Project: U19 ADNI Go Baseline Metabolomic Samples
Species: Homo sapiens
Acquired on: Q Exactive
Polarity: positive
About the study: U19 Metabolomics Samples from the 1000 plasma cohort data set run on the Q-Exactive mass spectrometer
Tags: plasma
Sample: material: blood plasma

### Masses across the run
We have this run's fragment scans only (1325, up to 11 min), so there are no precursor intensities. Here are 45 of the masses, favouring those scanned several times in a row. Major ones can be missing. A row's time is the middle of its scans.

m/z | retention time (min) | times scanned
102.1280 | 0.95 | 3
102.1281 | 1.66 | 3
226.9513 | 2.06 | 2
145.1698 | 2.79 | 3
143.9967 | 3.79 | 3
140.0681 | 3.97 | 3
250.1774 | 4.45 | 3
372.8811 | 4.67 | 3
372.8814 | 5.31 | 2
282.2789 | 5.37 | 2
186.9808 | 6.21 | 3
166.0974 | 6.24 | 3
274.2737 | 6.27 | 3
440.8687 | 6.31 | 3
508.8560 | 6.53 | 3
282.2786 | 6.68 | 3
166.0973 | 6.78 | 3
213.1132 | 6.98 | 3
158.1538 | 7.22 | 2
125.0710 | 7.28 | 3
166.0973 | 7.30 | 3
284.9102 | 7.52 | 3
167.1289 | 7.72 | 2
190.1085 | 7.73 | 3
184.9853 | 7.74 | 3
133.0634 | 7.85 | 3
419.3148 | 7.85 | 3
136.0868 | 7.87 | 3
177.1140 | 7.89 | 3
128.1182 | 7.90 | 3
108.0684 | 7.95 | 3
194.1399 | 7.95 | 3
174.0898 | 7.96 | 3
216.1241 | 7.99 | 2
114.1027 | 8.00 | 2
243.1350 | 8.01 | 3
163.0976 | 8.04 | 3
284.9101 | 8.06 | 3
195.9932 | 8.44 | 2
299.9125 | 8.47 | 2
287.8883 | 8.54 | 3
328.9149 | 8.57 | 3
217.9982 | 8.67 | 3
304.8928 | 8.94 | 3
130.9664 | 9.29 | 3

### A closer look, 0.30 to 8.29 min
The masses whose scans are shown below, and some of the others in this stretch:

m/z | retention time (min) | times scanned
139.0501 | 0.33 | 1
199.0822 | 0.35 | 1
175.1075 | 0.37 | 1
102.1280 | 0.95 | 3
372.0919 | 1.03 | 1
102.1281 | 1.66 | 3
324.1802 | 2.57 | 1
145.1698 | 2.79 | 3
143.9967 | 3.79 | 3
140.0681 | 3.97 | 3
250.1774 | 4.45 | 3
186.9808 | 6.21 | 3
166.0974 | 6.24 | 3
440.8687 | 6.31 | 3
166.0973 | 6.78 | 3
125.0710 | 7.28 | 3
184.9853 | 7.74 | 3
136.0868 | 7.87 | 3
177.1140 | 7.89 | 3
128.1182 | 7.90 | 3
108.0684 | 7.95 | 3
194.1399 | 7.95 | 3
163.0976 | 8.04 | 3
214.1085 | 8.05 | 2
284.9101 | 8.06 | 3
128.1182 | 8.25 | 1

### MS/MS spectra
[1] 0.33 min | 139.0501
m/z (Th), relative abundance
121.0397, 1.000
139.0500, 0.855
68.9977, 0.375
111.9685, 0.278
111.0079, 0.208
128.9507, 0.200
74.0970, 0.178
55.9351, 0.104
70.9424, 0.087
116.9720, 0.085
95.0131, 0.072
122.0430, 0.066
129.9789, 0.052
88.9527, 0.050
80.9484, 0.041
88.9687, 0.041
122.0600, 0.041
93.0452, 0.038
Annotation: C6H7N2O2+; most likely C6H6N2O2 as [M+H]+. No structure assigned.
Peak formulas, by exact mass: 139.0500 precursor | 121.0397 C6H5N2O+ | 95.0131 C5H3O2+ | 68.9977 C3HO2+

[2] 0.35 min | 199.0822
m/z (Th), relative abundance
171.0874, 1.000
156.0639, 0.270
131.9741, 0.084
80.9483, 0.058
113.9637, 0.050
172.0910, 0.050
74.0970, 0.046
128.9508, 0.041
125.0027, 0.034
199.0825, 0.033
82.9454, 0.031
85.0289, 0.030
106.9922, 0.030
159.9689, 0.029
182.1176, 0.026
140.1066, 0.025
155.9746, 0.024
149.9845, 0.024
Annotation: C7H11N4O3+; most likely C7H10N4O3 as [M+H]+. No structure assigned.
Candidates for C7H10N4O3 [M+H]+, with the chance of each: 6-Amino-5-(N-methylformylamino)-1-methyluracil, CN(C=O)c1c(N)n(C)c(=O)[nH]c1=O, p=11% | none of these, p=89%
Peak formulas, by exact mass: 199.0825 precursor | 171.0874 C6H11N4O2+ | 156.0639 C5H8N4O2+•

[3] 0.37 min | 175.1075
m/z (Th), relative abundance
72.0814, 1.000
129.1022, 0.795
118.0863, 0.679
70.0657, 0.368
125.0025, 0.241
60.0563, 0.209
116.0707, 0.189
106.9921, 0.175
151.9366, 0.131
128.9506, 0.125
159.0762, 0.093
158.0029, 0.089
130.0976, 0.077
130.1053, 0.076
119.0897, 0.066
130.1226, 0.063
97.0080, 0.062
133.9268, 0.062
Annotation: The ion is C7H15N2O3+. Likely class: Carboxylic acids and derivatives. May be an in-source fragment.
Peak formulas, by exact mass: 159.0762 C6H11N2O3+ | 129.1022 C6H13N2O+ | 118.0863 C5H12NO2+ | 116.0707 C5H10NO2+ | 72.0814 C4H10N+ | 70.0657 C4H8N+

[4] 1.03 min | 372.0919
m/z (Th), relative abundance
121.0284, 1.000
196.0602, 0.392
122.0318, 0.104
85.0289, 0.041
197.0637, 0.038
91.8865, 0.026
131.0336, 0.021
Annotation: C15H18NO10+; most likely C15H17NO10 as [M+H]+. No structure assigned.
Candidates for C15H17NO10 [M+H]+, with the chance of each: O=C(O)CNC(=O)c1ccccc1OC1OC(C(=O)O)C(O)C(O)C1O, p=18% | O=C(O)CNC(=O)c1ccc(OC2OC(C(=O)O)C(O)C(O)C2O)cc1 (in silico), p=14% | salicyluric beta-glucuronide, O=C(CNC(=O)c1ccccc1O)OC1OC(C(=O)O)C(O)C(O)C1O, p=11% | O=C(O)CNC(=O)c1cccc(OC2OC(C(=O)O)C(O)C(O)C2O)c1, p=3% | none of these, p=54%
Peak formulas, by exact mass: 196.0602 C9H10NO4+ | 121.0284 C7H5O2+ | 85.0289 C4H5O2+

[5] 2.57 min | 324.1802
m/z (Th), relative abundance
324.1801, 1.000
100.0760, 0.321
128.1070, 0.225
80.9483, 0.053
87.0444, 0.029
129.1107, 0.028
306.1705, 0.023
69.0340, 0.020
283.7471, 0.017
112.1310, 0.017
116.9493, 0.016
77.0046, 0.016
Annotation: C17H26NO5+; most likely C17H25NO5 as [M+H]+. No structure assigned.
Peak formulas, by exact mass: 324.1801 precursor | 306.1705 C17H24NO4+ | 128.1070 C7H14NO+ | 100.0760 C5H10NO+ | 87.0444 C4H7O2+ | 69.0340 C4H5O+

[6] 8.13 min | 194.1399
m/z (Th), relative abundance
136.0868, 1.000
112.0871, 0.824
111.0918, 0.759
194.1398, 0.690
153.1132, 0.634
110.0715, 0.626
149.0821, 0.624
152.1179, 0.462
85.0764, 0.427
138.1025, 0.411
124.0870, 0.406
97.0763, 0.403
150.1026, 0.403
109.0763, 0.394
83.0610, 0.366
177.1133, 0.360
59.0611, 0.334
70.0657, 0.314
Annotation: The ion is C9H16N5+.
Peak formulas, by exact mass: 194.1398 precursor | 153.1132 C7H13N4+ | 152.1179 C8H14N3+ | 150.1026 C8H12N3+ | 149.0821 C7H9N4+ | 138.1025 C7H12N3+ | 136.0868 C7H10N3+ | 124.0870 C6H10N3+ | 112.0871 C5H10N3+ | 111.0918 C6H11N2+ | 110.0715 C5H8N3+ | 109.0763 C6H9N2+ | 97.0763 C5H9N2+ | 85.0764 C4H9N2+ | 83.0610 C4H7N2+ | 70.0657 C4H8N+ | 59.0611 C2H7N2+

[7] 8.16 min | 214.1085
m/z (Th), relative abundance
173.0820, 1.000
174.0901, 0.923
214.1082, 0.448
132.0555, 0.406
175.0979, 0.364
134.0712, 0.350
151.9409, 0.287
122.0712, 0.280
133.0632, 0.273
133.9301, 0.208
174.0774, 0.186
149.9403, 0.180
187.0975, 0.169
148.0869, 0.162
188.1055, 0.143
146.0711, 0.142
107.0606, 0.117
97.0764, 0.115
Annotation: The ion is C11H12N5+.
Peak formulas, by exact mass: 214.1082 precursor | 188.1055 C10H12N4+• | 187.0975 C10H11N4+ | 175.0979 C9H11N4+ | 174.0901 C9H10N4+• | 174.0774 C8H8N5+ | 173.0820 C9H9N4+ | 148.0869 C8H10N3+ | 146.0711 C8H8N3+ | 134.0712 C7H8N3+ | 133.0632 C7H7N3+• | 132.0555 C7H6N3+ | 122.0712 C6H8N3+ | 107.0606 C6H7N2+ | 97.0764 C5H9N2+

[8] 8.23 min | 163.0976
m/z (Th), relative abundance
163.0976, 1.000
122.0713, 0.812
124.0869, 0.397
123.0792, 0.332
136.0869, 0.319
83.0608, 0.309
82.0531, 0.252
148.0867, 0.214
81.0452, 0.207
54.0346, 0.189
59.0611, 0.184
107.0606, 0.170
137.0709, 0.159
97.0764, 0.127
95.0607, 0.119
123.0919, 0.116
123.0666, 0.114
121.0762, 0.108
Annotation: The ion is C8H11N4+.
Peak formulas, by exact mass: 163.0976 precursor | 136.0869 C7H10N3+ | 124.0869 C6H10N3+ | 123.0919 C7H11N2+ | 123.0792 C6H9N3+• | 123.0666 C5H7N4+ | 122.0713 C6H8N3+ | 121.0762 C7H9N2+ | 107.0606 C6H7N2+ | 97.0764 C5H9N2+ | 95.0607 C5H7N2+ | 83.0608 C4H7N2+ | 81.0452 C4H5N2+ | 59.0611 C2H7N2+ | 54.0346 C3H4N+

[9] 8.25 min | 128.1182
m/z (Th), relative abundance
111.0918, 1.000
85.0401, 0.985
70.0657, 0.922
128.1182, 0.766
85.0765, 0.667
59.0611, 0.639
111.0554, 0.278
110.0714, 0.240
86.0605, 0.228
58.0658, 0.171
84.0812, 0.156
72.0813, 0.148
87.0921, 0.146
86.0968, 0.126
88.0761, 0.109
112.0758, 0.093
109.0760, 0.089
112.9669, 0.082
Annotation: The ion is C6H14N3+.
Peak formulas, by exact mass: 128.1182 precursor | 111.0918 C6H11N2+ | 87.0921 C4H11N2+ | 86.0968 C5H12N+ | 85.0765 C4H9N2+ | 84.0812 C5H10N+ | 72.0813 C4H10N+ | 70.0657 C4H8N+ | 59.0611 C2H7N2+ | 58.0658 C3H8N+

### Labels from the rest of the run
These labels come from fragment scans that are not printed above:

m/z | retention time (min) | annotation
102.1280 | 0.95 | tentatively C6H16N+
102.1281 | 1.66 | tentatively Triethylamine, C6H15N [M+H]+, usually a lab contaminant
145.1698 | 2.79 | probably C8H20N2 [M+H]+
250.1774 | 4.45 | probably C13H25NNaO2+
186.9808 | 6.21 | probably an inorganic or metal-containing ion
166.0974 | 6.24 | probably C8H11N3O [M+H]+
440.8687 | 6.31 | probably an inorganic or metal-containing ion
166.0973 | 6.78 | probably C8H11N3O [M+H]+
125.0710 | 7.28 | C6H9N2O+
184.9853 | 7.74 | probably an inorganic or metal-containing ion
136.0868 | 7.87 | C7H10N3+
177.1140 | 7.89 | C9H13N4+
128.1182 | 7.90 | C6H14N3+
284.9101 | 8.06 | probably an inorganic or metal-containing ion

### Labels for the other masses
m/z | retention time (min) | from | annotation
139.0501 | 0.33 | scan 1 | probably C6H6N2O2 [M+H]+
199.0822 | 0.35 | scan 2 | probably C7H10N4O3 [M+H]+
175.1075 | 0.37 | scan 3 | C7H15N2O3+
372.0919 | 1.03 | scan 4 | probably C15H17NO10 [M+H]+
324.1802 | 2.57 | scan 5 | probably C17H25NO5 [M+H]+
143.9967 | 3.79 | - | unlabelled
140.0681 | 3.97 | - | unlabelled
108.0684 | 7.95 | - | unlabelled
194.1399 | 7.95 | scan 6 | C9H16N5+
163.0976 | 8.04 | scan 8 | C8H11N4+
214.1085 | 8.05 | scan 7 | C11H12N5+
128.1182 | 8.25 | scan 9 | C6H14N3+